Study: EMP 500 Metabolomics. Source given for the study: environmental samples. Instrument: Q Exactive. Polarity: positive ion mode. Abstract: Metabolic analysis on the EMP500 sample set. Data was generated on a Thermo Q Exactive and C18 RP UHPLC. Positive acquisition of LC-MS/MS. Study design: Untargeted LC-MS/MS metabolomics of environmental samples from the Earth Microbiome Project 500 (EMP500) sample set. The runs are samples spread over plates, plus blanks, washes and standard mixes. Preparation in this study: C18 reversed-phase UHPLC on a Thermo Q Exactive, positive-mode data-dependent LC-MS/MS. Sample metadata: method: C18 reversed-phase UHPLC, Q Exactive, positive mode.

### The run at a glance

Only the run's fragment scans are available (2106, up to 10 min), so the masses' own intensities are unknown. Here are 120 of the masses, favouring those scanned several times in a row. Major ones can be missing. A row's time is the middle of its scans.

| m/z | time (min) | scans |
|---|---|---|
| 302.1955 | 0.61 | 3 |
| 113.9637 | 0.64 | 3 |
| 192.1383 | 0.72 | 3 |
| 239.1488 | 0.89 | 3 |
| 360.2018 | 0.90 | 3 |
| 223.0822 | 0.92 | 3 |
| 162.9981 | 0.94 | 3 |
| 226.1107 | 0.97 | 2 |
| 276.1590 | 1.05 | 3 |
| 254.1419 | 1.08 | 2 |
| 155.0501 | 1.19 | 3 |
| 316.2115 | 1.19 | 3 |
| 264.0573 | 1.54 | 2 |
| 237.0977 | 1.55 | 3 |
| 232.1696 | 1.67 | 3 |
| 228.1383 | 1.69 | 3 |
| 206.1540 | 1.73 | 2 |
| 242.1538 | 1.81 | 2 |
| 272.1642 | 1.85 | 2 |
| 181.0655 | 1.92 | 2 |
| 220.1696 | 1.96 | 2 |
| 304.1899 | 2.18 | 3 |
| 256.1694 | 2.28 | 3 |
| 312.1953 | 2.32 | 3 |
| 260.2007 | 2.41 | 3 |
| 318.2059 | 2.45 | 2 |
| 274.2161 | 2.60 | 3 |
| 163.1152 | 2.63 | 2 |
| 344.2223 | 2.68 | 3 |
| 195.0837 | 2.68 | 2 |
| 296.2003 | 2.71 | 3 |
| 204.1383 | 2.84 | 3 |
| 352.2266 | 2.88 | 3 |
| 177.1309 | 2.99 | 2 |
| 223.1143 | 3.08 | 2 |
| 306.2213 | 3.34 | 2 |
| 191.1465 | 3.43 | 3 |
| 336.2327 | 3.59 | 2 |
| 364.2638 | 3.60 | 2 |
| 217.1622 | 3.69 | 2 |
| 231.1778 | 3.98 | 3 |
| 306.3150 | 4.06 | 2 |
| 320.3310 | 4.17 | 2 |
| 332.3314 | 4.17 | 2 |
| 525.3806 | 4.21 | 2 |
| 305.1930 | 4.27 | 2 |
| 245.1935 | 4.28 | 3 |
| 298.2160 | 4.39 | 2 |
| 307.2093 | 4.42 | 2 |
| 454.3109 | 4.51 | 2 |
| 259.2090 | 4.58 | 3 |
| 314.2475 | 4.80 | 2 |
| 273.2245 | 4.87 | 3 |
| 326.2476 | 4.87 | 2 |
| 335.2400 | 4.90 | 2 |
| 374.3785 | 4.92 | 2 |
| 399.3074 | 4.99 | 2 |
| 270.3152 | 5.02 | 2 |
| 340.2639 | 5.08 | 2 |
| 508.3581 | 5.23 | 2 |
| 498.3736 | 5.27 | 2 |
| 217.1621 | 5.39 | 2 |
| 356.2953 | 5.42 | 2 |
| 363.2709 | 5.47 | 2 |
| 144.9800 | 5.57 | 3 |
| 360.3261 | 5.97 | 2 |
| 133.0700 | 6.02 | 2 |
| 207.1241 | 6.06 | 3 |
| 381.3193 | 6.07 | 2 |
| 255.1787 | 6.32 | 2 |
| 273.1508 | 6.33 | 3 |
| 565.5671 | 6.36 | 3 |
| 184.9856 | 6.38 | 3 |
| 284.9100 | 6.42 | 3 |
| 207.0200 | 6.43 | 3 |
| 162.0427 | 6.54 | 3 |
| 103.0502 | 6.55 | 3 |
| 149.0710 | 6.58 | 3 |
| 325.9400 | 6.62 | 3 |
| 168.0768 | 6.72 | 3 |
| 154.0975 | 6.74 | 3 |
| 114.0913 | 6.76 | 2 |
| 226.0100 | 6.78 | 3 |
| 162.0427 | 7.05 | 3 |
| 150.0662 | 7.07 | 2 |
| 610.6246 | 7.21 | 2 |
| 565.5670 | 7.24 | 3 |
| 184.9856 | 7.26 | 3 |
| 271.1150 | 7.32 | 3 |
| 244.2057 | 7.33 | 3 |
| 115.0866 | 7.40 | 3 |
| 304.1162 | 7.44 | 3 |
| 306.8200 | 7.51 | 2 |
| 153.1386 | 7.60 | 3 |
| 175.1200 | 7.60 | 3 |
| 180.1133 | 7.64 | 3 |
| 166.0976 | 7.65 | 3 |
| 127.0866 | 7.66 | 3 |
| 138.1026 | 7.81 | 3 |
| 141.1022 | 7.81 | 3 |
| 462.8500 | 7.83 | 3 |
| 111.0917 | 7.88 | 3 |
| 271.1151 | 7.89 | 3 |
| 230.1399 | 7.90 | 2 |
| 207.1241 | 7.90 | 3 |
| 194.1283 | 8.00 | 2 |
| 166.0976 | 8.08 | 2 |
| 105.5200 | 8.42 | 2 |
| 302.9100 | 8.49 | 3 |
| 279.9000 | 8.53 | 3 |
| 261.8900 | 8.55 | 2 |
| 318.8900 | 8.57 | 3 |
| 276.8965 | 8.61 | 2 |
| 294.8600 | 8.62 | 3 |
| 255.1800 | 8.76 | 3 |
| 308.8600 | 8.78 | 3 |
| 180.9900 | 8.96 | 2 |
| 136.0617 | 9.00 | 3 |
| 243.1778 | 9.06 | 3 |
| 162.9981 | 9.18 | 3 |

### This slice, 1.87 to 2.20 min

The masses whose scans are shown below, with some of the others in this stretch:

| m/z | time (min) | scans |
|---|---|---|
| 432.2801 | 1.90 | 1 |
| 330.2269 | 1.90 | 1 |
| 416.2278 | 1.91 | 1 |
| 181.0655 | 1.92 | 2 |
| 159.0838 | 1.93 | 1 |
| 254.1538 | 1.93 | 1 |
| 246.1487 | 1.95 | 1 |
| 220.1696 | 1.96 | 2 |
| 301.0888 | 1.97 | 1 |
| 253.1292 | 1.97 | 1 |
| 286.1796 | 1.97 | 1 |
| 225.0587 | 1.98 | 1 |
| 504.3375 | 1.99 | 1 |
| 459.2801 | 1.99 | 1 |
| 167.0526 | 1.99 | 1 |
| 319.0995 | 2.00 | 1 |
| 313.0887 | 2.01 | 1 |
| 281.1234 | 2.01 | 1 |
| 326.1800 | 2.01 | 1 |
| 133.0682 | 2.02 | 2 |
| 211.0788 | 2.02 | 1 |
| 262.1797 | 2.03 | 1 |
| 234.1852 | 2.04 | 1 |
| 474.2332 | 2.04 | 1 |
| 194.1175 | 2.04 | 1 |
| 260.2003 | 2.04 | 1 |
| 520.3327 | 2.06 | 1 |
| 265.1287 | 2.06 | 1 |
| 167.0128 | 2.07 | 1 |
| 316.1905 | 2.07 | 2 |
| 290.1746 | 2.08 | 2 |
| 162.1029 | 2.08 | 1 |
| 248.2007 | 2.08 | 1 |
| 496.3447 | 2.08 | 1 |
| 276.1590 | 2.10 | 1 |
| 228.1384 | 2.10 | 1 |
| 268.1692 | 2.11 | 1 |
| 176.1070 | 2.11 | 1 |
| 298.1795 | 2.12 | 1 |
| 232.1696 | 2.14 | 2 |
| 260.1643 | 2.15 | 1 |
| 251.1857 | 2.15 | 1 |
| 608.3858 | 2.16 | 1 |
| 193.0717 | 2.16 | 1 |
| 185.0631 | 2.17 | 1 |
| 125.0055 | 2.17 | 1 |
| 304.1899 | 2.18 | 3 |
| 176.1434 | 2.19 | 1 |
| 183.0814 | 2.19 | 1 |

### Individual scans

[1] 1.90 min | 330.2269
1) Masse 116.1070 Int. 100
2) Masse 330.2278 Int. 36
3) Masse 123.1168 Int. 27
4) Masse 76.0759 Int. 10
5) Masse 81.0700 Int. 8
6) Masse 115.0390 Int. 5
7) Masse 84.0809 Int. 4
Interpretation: Likely formula C17H31NO5 ([M+H]+, ion C17H32NO5+). (p = 0.97). Likely class: Fatty Acyls.
Candidates for C17H31NO5 [M+H]+, with the chance of each: COCCN1C(C)(C)CC(OC(=O)CCCC(=O)O)CC1(C)C (in silico): 0.09; COCCN1C(C)(C)CC(OC(=O)CCC(=O)OC)CC1(C)C (in silico): 0.06; none of these: 0.85
Assigned peaks: 330.2278 precursor; 123.1168 C9H15+; 116.1070 C6H14NO+; 115.0390 C5H7O3+; 84.0809 C5H10N+; 81.0700 C6H9+; 76.0759 C3H10NO+

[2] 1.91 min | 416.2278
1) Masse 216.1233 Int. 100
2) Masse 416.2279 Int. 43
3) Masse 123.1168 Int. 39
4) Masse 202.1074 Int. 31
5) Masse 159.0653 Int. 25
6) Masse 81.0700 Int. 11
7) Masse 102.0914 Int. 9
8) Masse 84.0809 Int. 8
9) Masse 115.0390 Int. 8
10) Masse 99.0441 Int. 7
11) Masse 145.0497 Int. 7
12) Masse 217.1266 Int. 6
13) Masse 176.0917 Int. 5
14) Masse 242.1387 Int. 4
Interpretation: Likely formula C20H33NO8 ([M+H]+, ion C20H34NO8+). (p = 0.96).
Assigned peaks: 416.2279 precursor; 242.1387 C12H20NO4+; 216.1233 C10H18NO4+; 202.1074 C9H16NO4+; 176.0917 C7H14NO4+; 159.0653 C7H11O4+; 145.0497 C6H9O4+; 123.1168 C9H15+; 115.0390 C5H7O3+; 102.0914 C5H12NO+; 99.0441 C5H7O2+; 84.0809 C5H10N+; 81.0700 C6H9+

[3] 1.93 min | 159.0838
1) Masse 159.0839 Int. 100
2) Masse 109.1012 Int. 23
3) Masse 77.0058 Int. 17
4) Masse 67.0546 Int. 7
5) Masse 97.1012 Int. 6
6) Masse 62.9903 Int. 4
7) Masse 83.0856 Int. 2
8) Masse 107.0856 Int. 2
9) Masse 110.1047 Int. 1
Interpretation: The ion is C8H15OS+. (p = 1.00).
Assigned peaks: 159.0839 precursor; 109.1012 C8H13+ (loss of H2OS); 107.0856 C8H11+; 97.1012 C7H13+ (loss of CH2OS); 83.0856 C6H11+ (loss of C2H4OS); 77.0058 C2H5OS+ (loss of C6H10); 67.0546 C5H7+ (loss of C3H8OS); 62.9903 CH3OS+ (loss of C7H12)

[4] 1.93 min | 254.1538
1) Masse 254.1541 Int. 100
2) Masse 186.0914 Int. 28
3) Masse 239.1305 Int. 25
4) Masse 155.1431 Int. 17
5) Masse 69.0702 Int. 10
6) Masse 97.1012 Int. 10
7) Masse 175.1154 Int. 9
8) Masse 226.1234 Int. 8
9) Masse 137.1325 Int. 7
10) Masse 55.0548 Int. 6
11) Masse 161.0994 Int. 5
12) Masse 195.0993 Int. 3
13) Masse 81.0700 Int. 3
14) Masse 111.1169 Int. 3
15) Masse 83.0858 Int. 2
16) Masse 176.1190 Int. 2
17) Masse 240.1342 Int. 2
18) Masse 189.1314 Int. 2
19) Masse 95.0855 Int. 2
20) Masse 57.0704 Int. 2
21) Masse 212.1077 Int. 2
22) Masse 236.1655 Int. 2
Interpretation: Tentative composition C17H20NO+. (p = 0.79).
Assigned peaks: 254.1541 precursor; 239.1305 C16H17NO+•; 226.1234 C15H16NO+ (loss of C2H4); 212.1077 C14H14NO+ (loss of C3H6); 186.0914 C12H12NO+ (loss of C5H8); 111.1169 C8H15+; 97.1012 C7H13+; 95.0855 C7H11+; 83.0858 C6H11+; 81.0700 C6H9+; 69.0702 C5H9+; 57.0704 C4H9+; 55.0548 C4H7+

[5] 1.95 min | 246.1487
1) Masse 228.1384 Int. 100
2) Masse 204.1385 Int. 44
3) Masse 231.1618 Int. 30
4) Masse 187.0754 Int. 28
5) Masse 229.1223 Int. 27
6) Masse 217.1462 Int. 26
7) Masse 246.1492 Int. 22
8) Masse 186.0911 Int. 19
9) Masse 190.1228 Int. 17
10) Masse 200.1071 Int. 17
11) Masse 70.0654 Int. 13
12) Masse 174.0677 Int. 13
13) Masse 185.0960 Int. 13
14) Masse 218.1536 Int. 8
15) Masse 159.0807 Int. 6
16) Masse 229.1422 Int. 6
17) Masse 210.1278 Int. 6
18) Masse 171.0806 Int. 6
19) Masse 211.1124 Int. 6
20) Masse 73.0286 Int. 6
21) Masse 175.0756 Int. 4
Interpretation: The ion is C15H20NO2+. (p = 0.99).
Assigned peaks: 246.1492 precursor; 229.1223 C15H17O2+ (loss of NH3); 228.1384 C15H18NO+ (loss of H2O); 218.1536 C14H20NO+ (loss of CO); 217.1462 C14H19NO+•; 211.1124 C15H15O+ (loss of H2O + NH3); 210.1278 C15H16N+ (loss of 2 H2O); 204.1385 C13H18NO+ (loss of C2H2O); 200.1071 C13H14NO+ (loss of C2H6O); 190.1228 C12H16NO+ (loss of C3H4O); 187.0754 C12H11O2+ (loss of C3H9N); 186.0911 C12H12NO+ (loss of C3H8O); 185.0960 C13H13O+ (loss of C2H7NO); 175.0756 C11H11O2+ (loss of C4H9N); 174.0677 C11H10O2+•; 171.0806 C12H11O+ (loss of C3H9NO); 159.0807 C11H11O+ (loss of C4H9NO); 73.0286 C3H5O2+; 70.0654 C4H8N+

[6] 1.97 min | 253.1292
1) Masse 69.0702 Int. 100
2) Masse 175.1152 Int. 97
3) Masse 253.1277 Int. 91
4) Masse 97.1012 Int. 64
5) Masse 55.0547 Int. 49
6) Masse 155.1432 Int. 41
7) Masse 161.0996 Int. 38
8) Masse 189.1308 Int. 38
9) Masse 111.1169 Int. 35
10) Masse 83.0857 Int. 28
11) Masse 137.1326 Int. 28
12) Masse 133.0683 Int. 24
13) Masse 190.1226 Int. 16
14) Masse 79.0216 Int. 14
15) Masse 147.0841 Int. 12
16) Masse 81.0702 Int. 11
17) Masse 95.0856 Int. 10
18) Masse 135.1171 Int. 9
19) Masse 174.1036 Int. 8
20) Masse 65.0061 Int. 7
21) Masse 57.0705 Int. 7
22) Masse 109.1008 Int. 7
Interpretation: By mass alone: 109.1008 C8H13+, 97.1012 C7H13+, 83.0857 C6H11+, 69.0702 C5H9+, 57.0705 C4H9+, 55.0547 C4H7+. Candidate ion formulas, none certain: C11H25O2S2+ 0.10. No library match.

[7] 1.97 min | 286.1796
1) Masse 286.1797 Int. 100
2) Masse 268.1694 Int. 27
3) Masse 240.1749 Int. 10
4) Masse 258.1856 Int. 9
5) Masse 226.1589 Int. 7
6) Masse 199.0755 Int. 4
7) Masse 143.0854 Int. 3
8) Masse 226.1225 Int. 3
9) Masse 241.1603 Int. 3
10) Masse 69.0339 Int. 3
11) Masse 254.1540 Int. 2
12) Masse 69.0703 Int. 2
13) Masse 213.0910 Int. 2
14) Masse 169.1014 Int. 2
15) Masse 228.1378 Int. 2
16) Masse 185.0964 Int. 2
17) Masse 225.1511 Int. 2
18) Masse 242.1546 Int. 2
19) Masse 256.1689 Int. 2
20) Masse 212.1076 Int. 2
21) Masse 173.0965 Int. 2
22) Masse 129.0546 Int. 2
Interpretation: The ion is C18H24NO2+. (p = 0.96).
Assigned peaks: 286.1797 precursor; 268.1694 C18H22NO+ (loss of H2O); 258.1856 C17H24NO+ (loss of CO); 256.1689 C17H22NO+ (loss of CH2O); 254.1540 C17H20NO+ (loss of CH4O); 242.1546 C16H20NO+ (loss of C2H4O); 240.1749 C17H22N+ (loss of CH2O2); 228.1378 C15H18NO+ (loss of C3H6O); 226.1589 C16H20N+ (loss of C2H4O2); 226.1225 C15H16NO+ (loss of C3H8O); 213.0910 C14H13O2+ (loss of C4H11N); 212.1076 C14H14NO+ (loss of C4H10O); 199.0755 C13H11O2+ (loss of C5H13N); 185.0964 C13H13O+; 173.0965 C12H13O+; 169.1014 C13H13+; 143.0854 C11H11+; 69.0703 C5H9+; 69.0339 C4H5O+

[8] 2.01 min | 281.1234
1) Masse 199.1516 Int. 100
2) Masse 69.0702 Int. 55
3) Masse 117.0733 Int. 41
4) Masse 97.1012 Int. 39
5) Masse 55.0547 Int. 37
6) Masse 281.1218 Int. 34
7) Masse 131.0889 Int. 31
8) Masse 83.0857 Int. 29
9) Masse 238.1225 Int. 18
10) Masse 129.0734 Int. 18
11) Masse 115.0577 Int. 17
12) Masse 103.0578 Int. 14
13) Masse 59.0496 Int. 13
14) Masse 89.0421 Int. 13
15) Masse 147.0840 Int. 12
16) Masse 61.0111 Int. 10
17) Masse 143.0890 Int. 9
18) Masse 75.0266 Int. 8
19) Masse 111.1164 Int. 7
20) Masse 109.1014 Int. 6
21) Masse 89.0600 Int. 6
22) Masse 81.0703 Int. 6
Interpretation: Tentative composition C11H21O8+. Another ion of the same compound would help confirm this.

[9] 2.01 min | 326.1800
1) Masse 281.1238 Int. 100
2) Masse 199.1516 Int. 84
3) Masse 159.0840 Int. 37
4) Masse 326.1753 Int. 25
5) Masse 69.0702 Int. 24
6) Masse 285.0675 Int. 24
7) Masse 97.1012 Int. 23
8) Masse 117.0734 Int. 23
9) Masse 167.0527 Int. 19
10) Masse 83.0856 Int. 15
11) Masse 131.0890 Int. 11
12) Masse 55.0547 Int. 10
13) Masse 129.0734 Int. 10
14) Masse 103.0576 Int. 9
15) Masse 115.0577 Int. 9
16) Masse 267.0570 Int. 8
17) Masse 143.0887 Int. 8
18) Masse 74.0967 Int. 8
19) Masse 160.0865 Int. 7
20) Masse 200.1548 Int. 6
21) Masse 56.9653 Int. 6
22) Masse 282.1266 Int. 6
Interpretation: By mass alone: 97.1012 C7H13+, 83.0856 C6H11+, 74.0967 C4H12N+, 69.0702 C5H9+, 55.0547 C4H7+. No formula scored well. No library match.

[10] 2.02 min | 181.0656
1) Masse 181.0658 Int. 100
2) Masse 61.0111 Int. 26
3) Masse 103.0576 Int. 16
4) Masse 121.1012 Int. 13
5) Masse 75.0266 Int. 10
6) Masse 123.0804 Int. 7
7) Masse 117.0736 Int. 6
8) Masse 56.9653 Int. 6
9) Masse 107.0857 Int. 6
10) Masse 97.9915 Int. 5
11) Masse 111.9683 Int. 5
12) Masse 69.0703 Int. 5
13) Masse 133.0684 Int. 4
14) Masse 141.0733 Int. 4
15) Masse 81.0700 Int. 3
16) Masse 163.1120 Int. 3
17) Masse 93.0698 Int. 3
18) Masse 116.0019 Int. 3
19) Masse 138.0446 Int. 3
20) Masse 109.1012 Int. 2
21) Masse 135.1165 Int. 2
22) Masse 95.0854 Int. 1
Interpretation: The ion is C8H14NaOS+. Another ion of the same compound would help confirm this. (p = 0.92).
Assigned peaks: 181.0658 precursor; 141.0733 C8H13S+ (loss of HNaO); 133.0684 C6H13OS+ (loss of C2HNa); 123.0804 C8H11O+; 117.0736 C6H13S+ (loss of C2HNaO); 109.1012 C8H13+ (loss of HNaOS); 107.0857 C8H11+; 103.0576 C5H11S+ (loss of C3H3NaO); 95.0854 C7H11+ (loss of CH3NaOS); 93.0698 C7H9+; 81.0700 C6H9+ (loss of C2H5NaOS); 75.0266 C3H7S+; 69.0703 C5H9+; 61.0111 C2H5S+

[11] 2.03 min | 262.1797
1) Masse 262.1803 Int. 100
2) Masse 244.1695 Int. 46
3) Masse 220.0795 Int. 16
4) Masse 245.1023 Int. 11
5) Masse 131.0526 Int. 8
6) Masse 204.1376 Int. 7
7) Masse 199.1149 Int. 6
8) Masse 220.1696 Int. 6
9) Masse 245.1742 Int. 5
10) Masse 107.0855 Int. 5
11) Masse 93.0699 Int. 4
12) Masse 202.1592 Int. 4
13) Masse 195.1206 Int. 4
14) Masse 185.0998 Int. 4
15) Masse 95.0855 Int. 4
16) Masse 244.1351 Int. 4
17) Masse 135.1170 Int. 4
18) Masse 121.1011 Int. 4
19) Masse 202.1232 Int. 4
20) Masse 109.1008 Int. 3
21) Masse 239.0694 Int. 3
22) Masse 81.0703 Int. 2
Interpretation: The ion is C16H24NO2+. (p = 0.98).
Assigned peaks: 262.1803 precursor; 244.1695 C16H22NO+ (loss of H2O); 220.1696 C14H22NO+ (loss of C2H2O); 204.1376 C13H18NO+ (loss of C3H6O); 202.1592 C14H20N+ (loss of C2H4O2); 202.1232 C13H16NO+ (loss of C3H8O); 135.1170 C10H15+; 121.1011 C9H13+; 109.1008 C8H13+; 107.0855 C8H11+; 95.0855 C7H11+; 93.0699 C7H9+; 81.0703 C6H9+

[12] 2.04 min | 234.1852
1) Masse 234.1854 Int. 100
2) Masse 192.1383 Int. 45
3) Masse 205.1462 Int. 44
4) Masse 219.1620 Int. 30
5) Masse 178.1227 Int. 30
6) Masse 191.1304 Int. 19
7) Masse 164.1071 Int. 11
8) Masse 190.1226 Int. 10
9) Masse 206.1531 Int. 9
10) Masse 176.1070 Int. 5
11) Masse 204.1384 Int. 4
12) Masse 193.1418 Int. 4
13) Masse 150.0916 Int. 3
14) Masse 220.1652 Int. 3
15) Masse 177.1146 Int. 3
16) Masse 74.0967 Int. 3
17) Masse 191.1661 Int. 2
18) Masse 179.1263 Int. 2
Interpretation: Likely formula C15H23NO ([M+H]+, ion C15H24NO+). (p = 0.95).
Assigned peaks: 234.1854 precursor; 219.1620 C14H21NO+•; 206.1531 C13H20NO+ (loss of C2H4); 205.1462 C13H19NO+•; 204.1384 C13H18NO+ (loss of C2H6); 192.1383 C12H18NO+ (loss of C3H6); 191.1304 C12H17NO+•; 190.1226 C12H16NO+ (loss of C3H8); 178.1227 C11H16NO+ (loss of C4H8); 176.1070 C11H14NO+ (loss of C4H10); 164.1071 C10H14NO+ (loss of C5H10); 150.0916 C9H12NO+ (loss of C6H12); 74.0967 C4H12N+

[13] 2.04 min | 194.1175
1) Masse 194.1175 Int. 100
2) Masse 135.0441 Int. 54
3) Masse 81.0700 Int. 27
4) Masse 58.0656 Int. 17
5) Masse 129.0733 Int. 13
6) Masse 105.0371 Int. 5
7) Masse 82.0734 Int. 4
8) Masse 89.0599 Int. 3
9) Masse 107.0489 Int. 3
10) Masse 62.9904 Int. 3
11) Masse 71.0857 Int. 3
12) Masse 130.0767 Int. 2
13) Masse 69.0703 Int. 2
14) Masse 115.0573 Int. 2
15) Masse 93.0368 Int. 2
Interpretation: The ion is C11H16NO2+. (p = 1.00).
Assigned peaks: 194.1175 precursor; 135.0441 C8H7O2+ (loss of C3H9N); 107.0489 C7H7O+ (loss of C4H9NO); 81.0700 C6H9+; 71.0857 C5H11+; 69.0703 C5H9+; 58.0656 C3H8N+

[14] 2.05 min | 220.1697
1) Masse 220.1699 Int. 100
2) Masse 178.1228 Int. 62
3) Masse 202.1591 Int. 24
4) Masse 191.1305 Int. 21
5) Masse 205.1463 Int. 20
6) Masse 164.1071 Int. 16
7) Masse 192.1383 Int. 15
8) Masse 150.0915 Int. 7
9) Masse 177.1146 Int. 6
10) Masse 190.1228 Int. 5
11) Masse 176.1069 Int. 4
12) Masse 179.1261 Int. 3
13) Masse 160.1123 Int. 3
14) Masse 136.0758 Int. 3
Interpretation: Likely formula C14H21NO ([M+H]+, ion C14H22NO+). (p = 0.85).
Assigned peaks: 220.1699 precursor; 205.1463 C13H19NO+•; 202.1591 C14H20N+ (loss of H2O); 192.1383 C12H18NO+ (loss of C2H4); 191.1305 C12H17NO+•; 190.1228 C12H16NO+ (loss of C2H6); 178.1228 C11H16NO+ (loss of C3H6); 176.1069 C11H14NO+ (loss of C3H8); 164.1071 C10H14NO+ (loss of C4H8); 160.1123 C11H14N+ (loss of C3H8O); 150.0915 C9H12NO+ (loss of C5H10); 136.0758 C8H10NO+ (loss of C6H12)

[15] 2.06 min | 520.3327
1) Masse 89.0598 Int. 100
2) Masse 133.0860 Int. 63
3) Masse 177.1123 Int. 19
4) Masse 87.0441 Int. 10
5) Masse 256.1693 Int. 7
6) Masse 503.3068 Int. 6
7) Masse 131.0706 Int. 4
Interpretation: Level 2: undecaethylene glycol | C22H46O12 | [M+NH4]+ | OCCOCCOCCOCCOCCOCCOCCOCCOCCOCCOCCO.
Assigned peaks: 503.3068 C22H47O12+ (loss of NH3); 177.1123 C8H17O4+ (*CCOCCOCCOCCO); 133.0860 C6H13O3+ (*CCOCCOCCO); 131.0706 C6H11O3+; 89.0598 C4H9O2+ (*CCOCCO); 87.0441 C4H7O2+

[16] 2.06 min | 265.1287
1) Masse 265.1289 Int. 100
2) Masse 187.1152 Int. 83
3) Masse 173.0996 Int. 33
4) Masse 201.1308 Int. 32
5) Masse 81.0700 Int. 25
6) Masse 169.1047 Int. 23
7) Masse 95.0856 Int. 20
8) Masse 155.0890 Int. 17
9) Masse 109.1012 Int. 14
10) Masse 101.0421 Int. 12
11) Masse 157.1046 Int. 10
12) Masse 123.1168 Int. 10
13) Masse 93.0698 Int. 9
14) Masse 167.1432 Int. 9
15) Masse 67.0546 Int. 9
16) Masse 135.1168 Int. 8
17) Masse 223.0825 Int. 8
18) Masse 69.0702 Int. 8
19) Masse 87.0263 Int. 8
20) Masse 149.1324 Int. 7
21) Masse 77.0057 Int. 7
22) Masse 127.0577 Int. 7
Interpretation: Tentative composition C12H25O2S2+. (p = 0.56).
Assigned peaks: 265.1289 precursor; 223.0825 C9H19O2S2+ (loss of C3H6); 201.1308 C11H21OS+ (loss of CH4OS); 187.1152 C10H19OS+ (loss of C2H6OS); 173.0996 C9H17OS+ (loss of C3H8OS); 169.1047 C10H17S+; 167.1432 C11H19O+; 157.1046 C9H17S+; 155.0890 C9H15S+; 149.1324 C11H17+; 135.1168 C10H15+; 127.0577 C7H11S+; 123.1168 C9H15+; 109.1012 C8H13+; 101.0421 C5H9S+; 95.0856 C7H11+; 93.0698 C7H9+; 87.0263 C4H7S+; 81.0700 C6H9+; 77.0057 C2H5OS+; 69.0702 C5H9+; 67.0546 C5H7+

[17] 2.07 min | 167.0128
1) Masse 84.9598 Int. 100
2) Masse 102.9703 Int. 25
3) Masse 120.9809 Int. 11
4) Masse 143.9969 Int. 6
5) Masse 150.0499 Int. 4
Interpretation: Likely inorganic or metal-containing ion. (p = 0.80)

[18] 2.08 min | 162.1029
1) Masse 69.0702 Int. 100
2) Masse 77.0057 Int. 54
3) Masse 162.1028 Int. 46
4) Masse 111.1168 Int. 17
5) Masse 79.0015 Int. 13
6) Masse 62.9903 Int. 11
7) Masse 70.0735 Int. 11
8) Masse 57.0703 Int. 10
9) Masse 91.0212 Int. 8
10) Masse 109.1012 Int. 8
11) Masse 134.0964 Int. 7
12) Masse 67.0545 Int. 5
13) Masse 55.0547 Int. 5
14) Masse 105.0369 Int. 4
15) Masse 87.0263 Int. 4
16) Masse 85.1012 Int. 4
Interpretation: Likely formula C8H16OS ([M+H]+, ion C8H17OS+). What was isolated is the M+1 isotope of that ion. (p = 0.79)

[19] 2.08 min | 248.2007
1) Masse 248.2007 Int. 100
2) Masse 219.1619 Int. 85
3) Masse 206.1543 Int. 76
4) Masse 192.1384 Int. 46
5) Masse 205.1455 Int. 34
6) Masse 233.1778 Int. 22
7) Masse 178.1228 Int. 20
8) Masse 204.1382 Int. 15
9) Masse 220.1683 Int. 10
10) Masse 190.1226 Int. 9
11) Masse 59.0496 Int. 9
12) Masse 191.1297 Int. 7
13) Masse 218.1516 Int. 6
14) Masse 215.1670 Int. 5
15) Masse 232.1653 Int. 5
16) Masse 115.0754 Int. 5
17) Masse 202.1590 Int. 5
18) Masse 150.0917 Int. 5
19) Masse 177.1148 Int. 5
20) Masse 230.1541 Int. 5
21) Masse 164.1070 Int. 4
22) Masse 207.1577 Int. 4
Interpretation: Likely formula C16H25NO ([M+H]+, ion C16H26NO+). (p = 0.89).
Assigned peaks: 248.2007 precursor; 233.1778 C15H23NO+•; 219.1619 C14H21NO+•; 206.1543 C13H20NO+ (loss of C3H6); 205.1455 C13H19NO+•; 204.1382 C13H18NO+ (loss of C3H8); 202.1590 C14H20N+ (loss of C2H6O); 192.1384 C12H18NO+ (loss of C4H8); 190.1226 C12H16NO+ (loss of C4H10); 178.1228 C11H16NO+ (loss of C5H10); 164.1070 C10H14NO+ (loss of C6H12); 150.0917 C9H12NO+ (loss of C7H14); 59.0496 C3H7O+

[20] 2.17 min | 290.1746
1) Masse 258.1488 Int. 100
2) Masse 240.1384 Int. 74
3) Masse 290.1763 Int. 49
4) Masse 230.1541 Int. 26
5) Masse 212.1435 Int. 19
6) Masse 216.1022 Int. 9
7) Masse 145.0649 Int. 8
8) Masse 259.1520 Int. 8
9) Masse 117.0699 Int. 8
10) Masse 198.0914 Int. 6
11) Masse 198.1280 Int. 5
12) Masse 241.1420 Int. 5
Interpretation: The ion is C17H24NO3+. (p = 1.00).
Assigned peaks: 290.1763 precursor; 258.1488 C16H20NO2+ (loss of CH4O); 240.1384 C16H18NO+; 230.1541 C15H20NO+ (loss of C2H4O2); 216.1022 C13H14NO2+ (loss of C4H10O); 212.1435 C15H18N+ (loss of C2H6O3); 198.1280 C14H16N+ (loss of C3H8O3); 145.0649 C10H9O+; 117.0699 C9H9+

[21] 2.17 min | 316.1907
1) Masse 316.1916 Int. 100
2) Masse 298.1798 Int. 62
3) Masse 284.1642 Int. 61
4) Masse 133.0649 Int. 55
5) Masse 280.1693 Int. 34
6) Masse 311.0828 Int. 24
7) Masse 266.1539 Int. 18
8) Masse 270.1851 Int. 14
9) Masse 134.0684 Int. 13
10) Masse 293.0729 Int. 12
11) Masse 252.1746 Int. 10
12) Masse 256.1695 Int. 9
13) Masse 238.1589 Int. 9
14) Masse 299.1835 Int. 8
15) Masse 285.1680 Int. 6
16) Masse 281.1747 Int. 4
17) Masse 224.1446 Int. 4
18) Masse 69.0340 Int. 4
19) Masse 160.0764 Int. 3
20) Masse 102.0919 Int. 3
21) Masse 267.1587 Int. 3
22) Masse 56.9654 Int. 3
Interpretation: The ion is C19H26NO3+. (p = 0.99).
Assigned peaks: 316.1916 precursor; 298.1798 C19H24NO2+ (loss of H2O); 284.1642 C18H22NO2+ (loss of CH4O); 280.1693 C19H22NO+ (loss of 2 H2O); 270.1851 C18H24NO+ (loss of CH2O2); 266.1539 C18H20NO+; 256.1695 C17H22NO+ (loss of C2H4O2); 252.1746 C18H22N+ (loss of CH2O2 + H2O); 238.1589 C17H20N+ (loss of C2H6O3); 224.1446 C16H18N+ (loss of C3H8O3); 160.0764 C10H10NO+; 133.0649 C9H9O+; 102.0919 C5H12NO+; 69.0340 C4H5O+

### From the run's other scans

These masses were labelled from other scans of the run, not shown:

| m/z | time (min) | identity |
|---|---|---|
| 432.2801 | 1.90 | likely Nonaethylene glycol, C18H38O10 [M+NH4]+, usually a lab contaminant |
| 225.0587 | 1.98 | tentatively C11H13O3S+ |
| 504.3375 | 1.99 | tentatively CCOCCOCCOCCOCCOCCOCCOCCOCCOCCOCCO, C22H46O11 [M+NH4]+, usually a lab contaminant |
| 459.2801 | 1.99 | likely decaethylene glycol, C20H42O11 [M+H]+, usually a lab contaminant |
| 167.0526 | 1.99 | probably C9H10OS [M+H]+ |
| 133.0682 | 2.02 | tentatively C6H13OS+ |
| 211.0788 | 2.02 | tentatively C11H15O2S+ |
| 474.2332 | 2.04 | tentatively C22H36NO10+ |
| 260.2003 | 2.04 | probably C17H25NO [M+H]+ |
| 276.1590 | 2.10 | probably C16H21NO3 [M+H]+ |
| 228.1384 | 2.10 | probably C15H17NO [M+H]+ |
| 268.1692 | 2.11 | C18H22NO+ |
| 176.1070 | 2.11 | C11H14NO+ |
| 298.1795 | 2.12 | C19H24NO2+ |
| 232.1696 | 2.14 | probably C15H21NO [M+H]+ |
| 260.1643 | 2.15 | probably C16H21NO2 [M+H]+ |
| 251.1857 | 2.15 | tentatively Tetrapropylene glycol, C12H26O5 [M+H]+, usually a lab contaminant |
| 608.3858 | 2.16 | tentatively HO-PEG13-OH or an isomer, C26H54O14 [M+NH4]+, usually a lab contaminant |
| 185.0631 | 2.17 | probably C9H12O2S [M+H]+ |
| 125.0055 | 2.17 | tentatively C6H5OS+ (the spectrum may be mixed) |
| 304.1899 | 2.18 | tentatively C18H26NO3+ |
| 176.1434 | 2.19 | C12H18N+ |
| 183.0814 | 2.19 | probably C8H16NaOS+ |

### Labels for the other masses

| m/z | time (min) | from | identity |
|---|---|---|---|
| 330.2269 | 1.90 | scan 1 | probably C17H31NO5 [M+H]+ |
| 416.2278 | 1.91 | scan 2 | probably C20H33NO8 [M+H]+ |
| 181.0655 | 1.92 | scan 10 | probably C8H14NaOS+ |
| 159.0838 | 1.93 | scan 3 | C8H15OS+ |
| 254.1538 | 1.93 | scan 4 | tentatively C17H20NO+ |
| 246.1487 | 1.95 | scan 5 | C15H20NO2+ |
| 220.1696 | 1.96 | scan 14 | probably C14H21NO [M+H]+ |
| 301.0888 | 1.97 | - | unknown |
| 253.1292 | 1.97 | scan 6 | unknown |
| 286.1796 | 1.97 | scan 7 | C18H24NO2+ |
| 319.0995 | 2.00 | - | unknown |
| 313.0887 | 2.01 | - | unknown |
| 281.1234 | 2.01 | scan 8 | tentatively C11H21O8+ |
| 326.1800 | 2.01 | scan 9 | unknown |
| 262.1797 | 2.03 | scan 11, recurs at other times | C16H24NO2+ (perhaps background, or a peak's tail) |
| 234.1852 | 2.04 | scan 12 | probably C15H23NO [M+H]+ |
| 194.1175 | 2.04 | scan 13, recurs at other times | C11H16NO2+ (perhaps background, or a peak's tail) |
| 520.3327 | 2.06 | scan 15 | putatively undecaethylene glycol, C22H46O12 [M+NH4]+, usually a lab contaminant |
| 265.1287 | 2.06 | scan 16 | tentatively C12H25O2S2+ |
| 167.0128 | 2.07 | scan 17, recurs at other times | probably an inorganic or metal-containing ion (perhaps background, or a peak's tail) |
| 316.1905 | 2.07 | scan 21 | C19H26NO3+ |
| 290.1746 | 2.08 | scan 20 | C17H24NO3+ |
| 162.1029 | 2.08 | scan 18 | perhaps an isotope peak of C8H17OS+ |
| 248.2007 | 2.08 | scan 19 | probably C16H25NO [M+H]+ |
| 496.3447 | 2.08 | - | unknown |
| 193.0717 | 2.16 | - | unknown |